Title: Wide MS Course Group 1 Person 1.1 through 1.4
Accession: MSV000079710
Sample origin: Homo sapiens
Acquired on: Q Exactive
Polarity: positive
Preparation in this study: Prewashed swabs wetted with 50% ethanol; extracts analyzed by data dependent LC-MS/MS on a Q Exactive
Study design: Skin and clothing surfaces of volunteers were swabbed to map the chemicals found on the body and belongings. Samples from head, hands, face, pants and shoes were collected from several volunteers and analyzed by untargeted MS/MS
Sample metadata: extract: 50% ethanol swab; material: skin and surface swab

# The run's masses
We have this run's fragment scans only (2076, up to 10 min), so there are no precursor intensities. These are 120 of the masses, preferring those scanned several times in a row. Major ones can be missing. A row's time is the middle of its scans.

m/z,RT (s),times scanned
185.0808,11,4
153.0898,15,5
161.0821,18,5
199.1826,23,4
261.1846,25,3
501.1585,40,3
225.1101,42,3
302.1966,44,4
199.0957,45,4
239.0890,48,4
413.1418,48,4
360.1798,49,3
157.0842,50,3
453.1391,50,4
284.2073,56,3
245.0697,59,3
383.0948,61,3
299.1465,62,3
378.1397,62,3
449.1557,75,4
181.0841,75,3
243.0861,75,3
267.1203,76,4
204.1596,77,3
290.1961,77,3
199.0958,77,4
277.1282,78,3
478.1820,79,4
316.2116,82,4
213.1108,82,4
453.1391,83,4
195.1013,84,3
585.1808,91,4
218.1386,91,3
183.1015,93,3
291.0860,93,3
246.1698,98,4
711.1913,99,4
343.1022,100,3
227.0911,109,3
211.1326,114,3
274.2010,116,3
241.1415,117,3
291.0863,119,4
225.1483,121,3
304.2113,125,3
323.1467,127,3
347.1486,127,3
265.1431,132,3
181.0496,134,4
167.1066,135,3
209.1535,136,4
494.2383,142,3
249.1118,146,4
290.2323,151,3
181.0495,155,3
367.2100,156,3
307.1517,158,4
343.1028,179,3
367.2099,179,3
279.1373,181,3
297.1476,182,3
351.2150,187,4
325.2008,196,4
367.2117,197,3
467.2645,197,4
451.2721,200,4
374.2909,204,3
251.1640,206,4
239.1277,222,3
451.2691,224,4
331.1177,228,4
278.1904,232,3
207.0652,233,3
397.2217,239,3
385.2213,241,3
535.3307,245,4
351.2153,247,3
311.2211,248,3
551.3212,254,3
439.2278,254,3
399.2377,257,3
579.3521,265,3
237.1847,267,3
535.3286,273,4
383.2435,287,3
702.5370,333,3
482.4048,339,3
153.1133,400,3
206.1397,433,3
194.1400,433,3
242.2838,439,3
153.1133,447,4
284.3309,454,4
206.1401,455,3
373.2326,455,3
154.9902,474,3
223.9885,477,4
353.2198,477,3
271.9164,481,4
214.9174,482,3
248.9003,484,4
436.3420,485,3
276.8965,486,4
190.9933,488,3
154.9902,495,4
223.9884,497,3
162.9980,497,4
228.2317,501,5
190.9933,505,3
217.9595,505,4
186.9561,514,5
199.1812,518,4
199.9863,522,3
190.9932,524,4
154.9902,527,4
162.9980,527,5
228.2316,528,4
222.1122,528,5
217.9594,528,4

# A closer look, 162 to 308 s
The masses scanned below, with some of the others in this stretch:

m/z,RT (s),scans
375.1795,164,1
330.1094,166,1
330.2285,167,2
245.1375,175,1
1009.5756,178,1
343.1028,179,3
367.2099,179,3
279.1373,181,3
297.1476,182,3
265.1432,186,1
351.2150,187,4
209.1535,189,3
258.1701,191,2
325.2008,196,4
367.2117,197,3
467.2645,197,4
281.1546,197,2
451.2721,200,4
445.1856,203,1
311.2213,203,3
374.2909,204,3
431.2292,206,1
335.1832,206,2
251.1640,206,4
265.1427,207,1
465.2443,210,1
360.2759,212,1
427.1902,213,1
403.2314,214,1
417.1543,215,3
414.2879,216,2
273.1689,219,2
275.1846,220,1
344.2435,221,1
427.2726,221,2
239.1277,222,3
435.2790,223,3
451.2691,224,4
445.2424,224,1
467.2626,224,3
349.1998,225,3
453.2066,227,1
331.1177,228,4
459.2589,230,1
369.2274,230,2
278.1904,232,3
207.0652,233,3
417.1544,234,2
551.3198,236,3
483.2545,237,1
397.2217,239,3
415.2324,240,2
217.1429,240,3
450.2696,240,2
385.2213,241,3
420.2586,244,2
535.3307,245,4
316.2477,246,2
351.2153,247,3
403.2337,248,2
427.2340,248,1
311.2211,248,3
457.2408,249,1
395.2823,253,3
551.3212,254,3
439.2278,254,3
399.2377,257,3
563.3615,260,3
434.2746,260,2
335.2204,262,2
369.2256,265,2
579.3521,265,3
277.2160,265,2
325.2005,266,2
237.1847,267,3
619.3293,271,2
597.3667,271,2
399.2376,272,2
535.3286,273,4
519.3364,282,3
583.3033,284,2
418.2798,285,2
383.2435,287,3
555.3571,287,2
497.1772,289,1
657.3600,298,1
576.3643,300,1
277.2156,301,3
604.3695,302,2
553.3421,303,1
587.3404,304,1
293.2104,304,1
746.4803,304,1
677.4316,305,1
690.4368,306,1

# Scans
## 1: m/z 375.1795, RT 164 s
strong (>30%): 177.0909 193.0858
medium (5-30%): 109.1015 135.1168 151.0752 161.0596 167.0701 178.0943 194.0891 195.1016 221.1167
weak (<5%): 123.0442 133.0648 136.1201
Likely formula C21H26O6 ([M+H]+, ion C21H27O6+). Confidence 0.78.
Fragment ions:
- 221.1167 = C13H17O3+
- 195.1016 = C11H15O3+
- 193.0858 = C11H13O3+
- 177.0909 = C11H13O2+
- 167.0701 = C9H11O3+
- 161.0596 = C10H9O2+
- 151.0752 = C9H11O2+
- 135.1168 = C10H15+
- 123.0442 = C7H7O2+
- 109.1015 = C8H13+
Candidates for C21H26O6 [M+H]+, with the chance of each:
- Hexahydrocurcumin, COc1cc(CCC(=O)CC(O)CCc2ccc(O)c(OC)c2)ccc1O, p=5%
- CC=Cc1cc(OC)c(O)c(C(CO)Cc2cc(OC)c(O)c(OC)c2)c1, p=4%
- COc1cc(C2Oc3c(OC)cc(CCCO)cc3C2C)cc(OC)c1O (in silico), p=4%
- something else, p=87%

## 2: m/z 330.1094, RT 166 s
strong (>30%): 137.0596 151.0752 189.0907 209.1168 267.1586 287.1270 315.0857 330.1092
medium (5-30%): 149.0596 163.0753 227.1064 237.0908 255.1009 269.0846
Reads as calcium adduct ion (CaC12H22N2O6+). Confidence 0.56.

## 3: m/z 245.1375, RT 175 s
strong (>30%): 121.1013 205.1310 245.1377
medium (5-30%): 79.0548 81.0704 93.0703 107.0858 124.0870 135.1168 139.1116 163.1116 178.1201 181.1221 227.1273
Likely formula C12H20O5 ([M+H]+, ion C12H21O5+). Confidence 0.86.
Fragment ions:
- 245.1377 = precursor
- 227.1273 = C12H19O4+ loss of H2O
- 181.1221 = C11H17O2+ loss of CH2O2 + H2O
- 163.1116 = C11H15O+
- 139.1116 = C9H15O+
- 135.1168 = C10H15+
- 107.0858 = C8H11+
- 93.0703 = C7H9+
- 81.0704 = C6H9+
- 79.0548 = C6H7+

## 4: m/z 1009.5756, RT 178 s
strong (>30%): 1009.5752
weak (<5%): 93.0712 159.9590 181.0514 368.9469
Tentative composition C44H90NaO23+. Another ion of the same compound would help confirm this.

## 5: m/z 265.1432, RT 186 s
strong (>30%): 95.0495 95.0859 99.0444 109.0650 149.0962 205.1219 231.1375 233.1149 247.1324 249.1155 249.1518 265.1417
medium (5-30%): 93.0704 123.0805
Losses from the precursor: H2O to 247.1324, C2H4O2 to 205.1219. Low-mass fragments fit 149.0962 C10H13O+, 109.0650 C7H9O+, 99.0444 C5H7O2+, 95.0859 C7H11+, 95.0495 C6H7O+, 93.0704 C7H9+.

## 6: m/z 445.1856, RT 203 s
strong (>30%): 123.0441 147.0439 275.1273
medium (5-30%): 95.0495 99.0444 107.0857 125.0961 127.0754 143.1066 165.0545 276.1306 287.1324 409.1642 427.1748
Losses from the precursor: H2O to 427.1748, 2 H2O to 409.1642. Low-mass fragments fit 143.1066 C8H15O2+, 127.0754 C7H11O2+, 123.0441 C7H7O2+, 107.0857 C8H11+, 99.0444 C5H7O2+, 95.0495 C6H7O+.

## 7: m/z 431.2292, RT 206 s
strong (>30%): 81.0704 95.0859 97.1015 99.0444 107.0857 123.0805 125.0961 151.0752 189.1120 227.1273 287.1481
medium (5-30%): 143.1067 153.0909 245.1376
Tentative composition C21H35O9+.
Fragment ions:
- 287.1481 = C14H23O6+
- 245.1376 = C12H21O5+
- 227.1273 = C12H19O4+
- 189.1120 = C9H17O4+
- 153.0909 = C9H13O2+
- 151.0752 = C9H11O2+
- 143.1067 = C8H15O2+
- 107.0857 = C8H11+
- 99.0444 = C5H7O2+
- 97.1015 = C7H13+
- 95.0859 = C7H11+
- 81.0704 = C6H9+

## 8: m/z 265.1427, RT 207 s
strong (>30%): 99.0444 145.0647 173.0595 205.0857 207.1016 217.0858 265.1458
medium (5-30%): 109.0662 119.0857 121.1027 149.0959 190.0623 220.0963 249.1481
Losses from the precursor: C6H10O4 to 119.0857. Formula candidates: C15H21O4+, score 0.74. Under C15H21O4+: peaks explained: 217.0858 C13H13O3+, 207.1016 C12H15O3+, 205.0857 C12H13O3+, 149.0959 C10H13O+, 145.0647 C10H9O+, 119.0857 C9H11+, 99.0444 C5H7O2+.

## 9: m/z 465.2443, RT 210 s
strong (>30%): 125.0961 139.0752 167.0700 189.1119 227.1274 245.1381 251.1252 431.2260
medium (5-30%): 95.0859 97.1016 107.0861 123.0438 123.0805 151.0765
Low-mass fragments fit 107.0861 C8H11+, 97.1016 C7H13+, 95.0859 C7H11+.

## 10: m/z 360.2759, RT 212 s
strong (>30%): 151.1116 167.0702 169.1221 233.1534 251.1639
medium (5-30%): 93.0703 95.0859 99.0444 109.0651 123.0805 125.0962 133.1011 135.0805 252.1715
Low-mass fragments fit 151.1116 C10H15O+, 133.1011 C10H13+, 109.0651 C7H9O+, 99.0444 C5H7O2+, 95.0859 C7H11+, 93.0703 C7H9+. Formula candidates: C19H38NO5+, score 0.22.

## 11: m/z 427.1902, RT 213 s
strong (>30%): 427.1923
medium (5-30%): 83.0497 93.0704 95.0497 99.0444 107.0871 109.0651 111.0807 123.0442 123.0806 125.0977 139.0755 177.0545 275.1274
Low-mass fragments fit 123.0442 C7H7O2+, 111.0807 C7H11O+, 109.0651 C7H9O+, 99.0444 C5H7O2+, 95.0497 C6H7O+, 93.0704 C7H9+, 83.0497 C5H7O+.

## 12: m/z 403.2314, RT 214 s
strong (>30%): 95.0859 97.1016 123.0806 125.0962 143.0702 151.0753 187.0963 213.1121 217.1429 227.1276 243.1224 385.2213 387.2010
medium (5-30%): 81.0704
Losses from the precursor: H2O to 385.2213. Formula candidates: C20H35O8+, score 0.90. Top candidate: [M+H]+ of C20H34O8. Under C20H35O8+: peaks explained: 387.2010 C19H31O8+, 385.2213 C20H33O7+, 243.1224 C12H19O5+, 227.1276 C12H19O4+, 217.1429 C11H21O4+, 213.1121 C11H17O4+, 187.0963 C9H15O4+, 151.0753 C9H11O2+, 143.0702 C7H11O3+, 97.1016 C7H13+, 95.0859 C7H11+, 81.0704 C6H9+.

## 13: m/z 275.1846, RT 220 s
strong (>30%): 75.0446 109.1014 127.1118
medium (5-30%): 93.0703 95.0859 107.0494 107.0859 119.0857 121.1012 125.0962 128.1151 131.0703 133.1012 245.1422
Tentative composition C14H27O5+.
Fragment ions:
- 133.1012 = C10H13+
- 131.0703 = C6H11O3+
- 127.1118 = C8H15O+
- 119.0857 = C9H11+
- 109.1014 = C8H13+
- 107.0859 = C8H11+
- 107.0494 = C7H7O+
- 95.0859 = C7H11+
- 93.0703 = C7H9+
- 75.0446 = C3H7O2+

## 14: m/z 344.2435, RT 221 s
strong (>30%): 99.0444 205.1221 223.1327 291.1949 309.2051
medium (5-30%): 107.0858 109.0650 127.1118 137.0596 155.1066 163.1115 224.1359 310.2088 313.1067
Likely formula C18H30O5 ([M+NH4]+, ion C18H34NO5+). Confidence 0.91.
Fragment ions:
- 309.2051 = C18H29O4+ loss of H2O + NH3
- 291.1949 = C18H27O3+ loss of 2 H2O + NH3
- 163.1115 = C11H15O+
- 155.1066 = C9H15O2+
- 137.0596 = C8H9O2+
- 127.1118 = C8H15O+
- 109.0650 = C7H9O+
- 107.0858 = C8H11+
- 99.0444 = C5H7O2+

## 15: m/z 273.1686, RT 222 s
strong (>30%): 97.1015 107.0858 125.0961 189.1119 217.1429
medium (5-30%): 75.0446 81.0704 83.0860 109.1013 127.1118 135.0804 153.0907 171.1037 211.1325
Likely formula C14H24O5 ([M+H]+, ion C14H25O5+). Confidence 0.83.
Fragment ions:
- 217.1429 = C11H21O4+ loss of C3H4O
- 211.1325 = C12H19O3+ loss of C2H6O2
- 189.1119 = C9H17O4+ loss of C5H8O
- 153.0907 = C9H13O2+
- 127.1118 = C8H15O+
- 109.1013 = C8H13+
- 107.0858 = C8H11+
- 97.1015 = C7H13+
- 83.0860 = C6H11+
- 81.0704 = C6H9+
- 75.0446 = C3H7O2+

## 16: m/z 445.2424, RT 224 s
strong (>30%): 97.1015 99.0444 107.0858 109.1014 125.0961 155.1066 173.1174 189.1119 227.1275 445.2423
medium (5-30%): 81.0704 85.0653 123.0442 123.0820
Tentative composition C22H37O9+. Confidence 0.81.
Fragment ions:
- 445.2423 = precursor
- 227.1275 = C12H19O4+
- 189.1119 = C9H17O4+
- 173.1174 = C9H17O3+
- 155.1066 = C9H15O2+
- 123.0442 = C7H7O2+
- 109.1014 = C8H13+
- 107.0858 = C8H11+
- 99.0444 = C5H7O2+
- 97.1015 = C7H13+
- 85.0653 = C5H9O+
- 81.0704 = C6H9+

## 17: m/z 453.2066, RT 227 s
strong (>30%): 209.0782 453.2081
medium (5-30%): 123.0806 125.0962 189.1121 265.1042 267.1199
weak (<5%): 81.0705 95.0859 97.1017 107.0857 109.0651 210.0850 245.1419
Likely formula C21H34O9 ([M+Na]+, ion C21H34NaO9+). Confidence 0.87.
Fragment ions:
- 453.2081 = precursor
- 267.1199 = C12H20NaO5+
- 265.1042 = C12H18NaO5+
- 209.0782 = C9H14NaO4+
- 189.1121 = C9H17O4+
- 109.0651 = C7H9O+
- 107.0857 = C8H11+
- 97.1017 = C7H13+
- 95.0859 = C7H11+
- 81.0705 = C6H9+

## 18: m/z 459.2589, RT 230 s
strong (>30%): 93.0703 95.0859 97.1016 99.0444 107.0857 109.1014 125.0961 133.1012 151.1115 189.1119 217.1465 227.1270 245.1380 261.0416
Tentative composition C23H39O9+. Confidence 0.83.
Fragment ions:
- 245.1380 = C12H21O5+
- 227.1270 = C12H19O4+
- 189.1119 = C9H17O4+
- 151.1115 = C10H15O+
- 133.1012 = C10H13+
- 109.1014 = C8H13+
- 107.0857 = C8H11+
- 99.0444 = C5H7O2+
- 97.1016 = C7H13+
- 95.0859 = C7H11+
- 93.0703 = C7H9+

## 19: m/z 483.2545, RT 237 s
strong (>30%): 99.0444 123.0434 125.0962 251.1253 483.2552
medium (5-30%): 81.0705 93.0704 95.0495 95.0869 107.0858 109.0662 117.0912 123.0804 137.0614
Low-mass fragments fit 117.0912 C6H13O2+, 107.0858 C8H11+, 99.0444 C5H7O2+, 95.0495 C6H7O+, 93.0704 C7H9+, 81.0705 C6H9+.

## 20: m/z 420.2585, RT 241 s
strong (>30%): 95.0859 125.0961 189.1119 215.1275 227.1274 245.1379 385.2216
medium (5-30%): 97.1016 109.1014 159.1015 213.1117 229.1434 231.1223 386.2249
Tentative composition C20H38NO8+.
Fragment ions:
- 385.2216 = C20H33O7+ loss of H2O + NH3
- 245.1379 = C12H21O5+
- 231.1223 = C11H19O5+
- 229.1434 = C12H21O4+
- 227.1274 = C12H19O4+
- 215.1275 = C11H19O4+
- 213.1117 = C11H17O4+
- 189.1119 = C9H17O4+
- 159.1015 = C8H15O3+
- 109.1014 = C8H13+
- 97.1016 = C7H13+
- 95.0859 = C7H11+

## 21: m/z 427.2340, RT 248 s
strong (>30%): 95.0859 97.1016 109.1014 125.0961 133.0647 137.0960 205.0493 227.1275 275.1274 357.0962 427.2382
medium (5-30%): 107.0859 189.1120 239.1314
Tentative composition C22H35O8+. Another ion of the same compound would help confirm this. Confidence 0.63.
Fragment ions:
- 227.1275 = C12H19O4+
- 205.0493 = C11H9O4+
- 189.1120 = C9H17O4+
- 137.0960 = C9H13O+
- 133.0647 = C9H9O+
- 109.1014 = C8H13+
- 107.0859 = C8H11+
- 97.1016 = C7H13+
- 95.0859 = C7H11+

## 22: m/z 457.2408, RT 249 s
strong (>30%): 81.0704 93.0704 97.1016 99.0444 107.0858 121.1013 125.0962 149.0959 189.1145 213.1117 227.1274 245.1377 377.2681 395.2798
Tentative composition C21H38NaO9+. Another ion of the same compound would help confirm this. Confidence 0.65.
Fragment ions:
- 245.1377 = C12H21O5+
- 227.1274 = C12H19O4+
- 213.1117 = C11H17O4+
- 149.0959 = C10H13O+
- 107.0858 = C8H11+
- 99.0444 = C5H7O2+
- 97.1016 = C7H13+
- 93.0704 = C7H9+
- 81.0704 = C6H9+

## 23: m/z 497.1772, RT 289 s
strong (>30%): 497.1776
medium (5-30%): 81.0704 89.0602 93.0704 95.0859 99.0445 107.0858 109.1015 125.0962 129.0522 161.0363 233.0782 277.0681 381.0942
Low-mass fragments fit 109.1015 C8H13+, 107.0858 C8H11+, 99.0445 C5H7O2+, 95.0859 C7H11+, 93.0704 C7H9+, 89.0602 C4H9O2+, 81.0704 C6H9+. Formula candidates: C25H30NaO9+, score 0.26. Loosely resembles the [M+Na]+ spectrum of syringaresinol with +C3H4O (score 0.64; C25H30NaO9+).

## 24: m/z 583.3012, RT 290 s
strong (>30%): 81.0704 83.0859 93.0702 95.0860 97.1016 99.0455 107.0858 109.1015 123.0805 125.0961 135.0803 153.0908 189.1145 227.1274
Low-mass fragments fit 109.1015 C8H13+, 107.0858 C8H11+, 97.1016 C7H13+, 95.0860 C7H11+, 93.0702 C7H9+, 83.0859 C6H11+, 81.0704 C6H9+. Formula candidates: C32H43N2O8+, score 0.29.

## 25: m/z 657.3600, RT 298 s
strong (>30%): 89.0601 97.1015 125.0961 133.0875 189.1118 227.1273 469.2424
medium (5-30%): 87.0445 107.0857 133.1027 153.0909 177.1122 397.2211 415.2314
Low-mass fragments fit 107.0857 C8H11+, 97.1015 C7H13+, 89.0601 C4H9O2+, 87.0445 C4H7O2+. Formula candidates: C35H54NaO10+, score 0.15.

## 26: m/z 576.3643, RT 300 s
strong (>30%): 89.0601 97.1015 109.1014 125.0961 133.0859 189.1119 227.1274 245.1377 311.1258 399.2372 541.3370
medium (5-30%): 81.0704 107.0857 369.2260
Low-mass fragments fit 133.0859 C6H13O3+, 109.1014 C8H13+, 107.0857 C8H11+, 97.1015 C7H13+, 89.0601 C4H9O2+, 81.0704 C6H9+. Formula candidates: C31H50N3O7+, score 0.47.

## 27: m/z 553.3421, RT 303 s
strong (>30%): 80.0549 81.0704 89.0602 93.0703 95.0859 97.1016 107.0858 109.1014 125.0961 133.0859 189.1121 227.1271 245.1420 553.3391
Low-mass fragments fit 133.0859 C6H13O3+, 109.1014 C8H13+, 107.0858 C8H11+, 97.1016 C7H13+, 95.0859 C7H11+, 93.0703 C7H9+, 89.0602 C4H9O2+, 81.0704 C6H9+. Formula candidates: C27H55O7P2+, score 0.22.

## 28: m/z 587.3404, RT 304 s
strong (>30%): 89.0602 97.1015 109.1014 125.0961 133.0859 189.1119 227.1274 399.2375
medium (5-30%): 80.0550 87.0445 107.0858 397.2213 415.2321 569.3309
Tentative composition C30H51O11+.
Fragment ions:
- 569.3309 = C30H49O10+ loss of H2O
- 415.2321 = C21H35O8+
- 399.2375 = C21H35O7+
- 397.2213 = C21H33O7+
- 227.1274 = C12H19O4+
- 189.1119 = C9H17O4+
- 133.0859 = C6H13O3+
- 109.1014 = C8H13+
- 107.0858 = C8H11+
- 97.1015 = C7H13+
- 89.0602 = C4H9O2+
- 87.0445 = C4H7O2+

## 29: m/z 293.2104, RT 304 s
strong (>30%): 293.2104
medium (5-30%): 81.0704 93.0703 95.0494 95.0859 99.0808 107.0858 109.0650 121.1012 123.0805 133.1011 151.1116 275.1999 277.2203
Ion formula C18H29O3+; adduct and structure open. Confidence 1.00. Class: Fatty Acyls.
Fragment ions:
- 293.2104 = precursor
- 275.1999 = C18H27O2+ loss of H2O
- 151.1116 = C10H15O+
- 133.1011 = C10H13+
- 109.0650 = C7H9O+
- 107.0858 = C8H11+
- 99.0808 = C6H11O+
- 95.0859 = C7H11+
- 95.0494 = C6H7O+
- 93.0703 = C7H9+
- 81.0704 = C6H9+

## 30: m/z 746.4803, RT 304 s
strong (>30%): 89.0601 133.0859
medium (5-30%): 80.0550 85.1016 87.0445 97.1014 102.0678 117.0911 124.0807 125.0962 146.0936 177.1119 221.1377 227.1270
Low-mass fragments fit 133.0859 C6H13O3+, 117.0911 C6H13O2+, 97.1014 C7H13+, 89.0601 C4H9O2+, 87.0445 C4H7O2+, 85.1016 C6H13+. Formula candidates: C40H69NNaO10+, score 0.09.

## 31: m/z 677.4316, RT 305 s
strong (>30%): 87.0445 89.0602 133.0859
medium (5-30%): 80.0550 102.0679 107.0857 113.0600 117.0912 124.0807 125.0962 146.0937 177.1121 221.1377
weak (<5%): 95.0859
Tentative composition C31H65O15+. Confidence 0.69.
Fragment ions:
- 221.1377 = C10H21O5+
- 177.1121 = C8H17O4+
- 133.0859 = C6H13O3+
- 117.0912 = C6H13O2+
- 113.0600 = C6H9O2+
- 107.0857 = C8H11+
- 95.0859 = C7H11+
- 89.0602 = C4H9O2+
- 87.0445 = C4H7O2+

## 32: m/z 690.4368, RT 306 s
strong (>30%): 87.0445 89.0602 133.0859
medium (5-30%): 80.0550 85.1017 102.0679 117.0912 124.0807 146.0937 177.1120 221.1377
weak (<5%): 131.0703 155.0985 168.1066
Low-mass fragments fit 133.0859 C6H13O3+, 117.0912 C6H13O2+, 89.0602 C4H9O2+, 87.0445 C4H7O2+, 85.1017 C6H13+.

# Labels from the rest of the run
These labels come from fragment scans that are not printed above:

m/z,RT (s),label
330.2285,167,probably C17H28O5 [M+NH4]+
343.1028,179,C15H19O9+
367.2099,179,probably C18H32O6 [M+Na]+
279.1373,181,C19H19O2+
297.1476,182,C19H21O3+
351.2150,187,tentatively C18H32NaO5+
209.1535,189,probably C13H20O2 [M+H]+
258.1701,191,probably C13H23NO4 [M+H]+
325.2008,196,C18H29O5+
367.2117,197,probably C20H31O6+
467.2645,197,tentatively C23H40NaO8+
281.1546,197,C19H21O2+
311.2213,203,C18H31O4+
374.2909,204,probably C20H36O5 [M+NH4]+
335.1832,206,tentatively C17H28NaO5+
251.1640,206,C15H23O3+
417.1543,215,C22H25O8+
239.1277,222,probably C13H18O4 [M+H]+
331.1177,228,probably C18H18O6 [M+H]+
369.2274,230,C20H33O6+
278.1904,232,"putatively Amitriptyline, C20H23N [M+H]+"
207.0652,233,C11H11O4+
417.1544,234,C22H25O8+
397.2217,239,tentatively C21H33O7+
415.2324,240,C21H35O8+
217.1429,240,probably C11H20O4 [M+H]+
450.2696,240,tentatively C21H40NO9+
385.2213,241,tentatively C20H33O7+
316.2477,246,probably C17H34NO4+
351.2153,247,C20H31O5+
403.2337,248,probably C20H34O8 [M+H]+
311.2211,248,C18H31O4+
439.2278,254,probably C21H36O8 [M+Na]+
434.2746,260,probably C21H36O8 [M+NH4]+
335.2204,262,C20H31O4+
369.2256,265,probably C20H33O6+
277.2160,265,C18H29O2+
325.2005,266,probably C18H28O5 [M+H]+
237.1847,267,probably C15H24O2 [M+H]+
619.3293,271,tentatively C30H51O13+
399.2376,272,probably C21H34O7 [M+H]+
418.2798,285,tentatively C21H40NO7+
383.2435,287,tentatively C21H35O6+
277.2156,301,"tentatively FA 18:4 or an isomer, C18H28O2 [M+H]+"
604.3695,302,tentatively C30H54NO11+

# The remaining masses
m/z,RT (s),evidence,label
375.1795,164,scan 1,probably C21H26O6 [M+H]+
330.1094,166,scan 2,probably a calcium adduct ion
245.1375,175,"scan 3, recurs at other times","probably C12H20O5 [M+H]+ (perhaps background, or a peak's tail)"
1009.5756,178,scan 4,tentatively C44H90NaO23+
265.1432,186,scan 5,unknown
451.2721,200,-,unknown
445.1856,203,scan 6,unknown
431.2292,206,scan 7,tentatively C21H35O9+
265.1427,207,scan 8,unknown
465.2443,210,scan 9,unknown
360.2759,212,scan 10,unknown
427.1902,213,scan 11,unknown
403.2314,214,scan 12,unknown
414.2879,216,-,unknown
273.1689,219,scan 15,probably C14H24O5 [M+H]+
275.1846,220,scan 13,tentatively C14H27O5+
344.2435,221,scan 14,probably C18H30O5 [M+NH4]+
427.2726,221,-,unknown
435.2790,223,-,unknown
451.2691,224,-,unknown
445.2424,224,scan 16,tentatively C22H37O9+
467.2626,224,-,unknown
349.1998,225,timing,probably [M+Na]+ of the molecule that gives 344.2435 (C18H30O5)
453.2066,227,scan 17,probably C21H34O9 [M+Na]+
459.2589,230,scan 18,tentatively C23H39O9+
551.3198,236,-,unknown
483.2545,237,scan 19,unknown
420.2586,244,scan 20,tentatively C20H38NO8+
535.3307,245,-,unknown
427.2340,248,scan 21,tentatively C22H35O8+
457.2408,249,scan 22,tentatively C21H38NaO9+
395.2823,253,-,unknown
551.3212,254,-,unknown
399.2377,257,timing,probably [M+H-H2O]+ of the molecule that gives 434.2746 (C21H36O8)
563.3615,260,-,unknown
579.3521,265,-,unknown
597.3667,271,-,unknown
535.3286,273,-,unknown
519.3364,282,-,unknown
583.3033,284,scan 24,unknown
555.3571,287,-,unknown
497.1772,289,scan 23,unknown
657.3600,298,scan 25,unknown
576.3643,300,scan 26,unknown
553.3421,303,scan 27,unknown
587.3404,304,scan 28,tentatively C30H51O11+
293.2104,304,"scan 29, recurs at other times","C18H29O3+ (perhaps background, or a peak's tail)"
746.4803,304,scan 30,unknown
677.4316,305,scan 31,tentatively C31H65O15+
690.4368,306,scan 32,unknown

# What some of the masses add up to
- At 221 s, 2 masses probably come from one molecule, C18H30O5: 344.2435 [M+NH4]+ and 349.1998 [M+Na]+.
- At 260 s, 2 masses probably come from one molecule, C21H36O8: 434.2746 [M+NH4]+ and 399.2377 [M+H-H2O]+.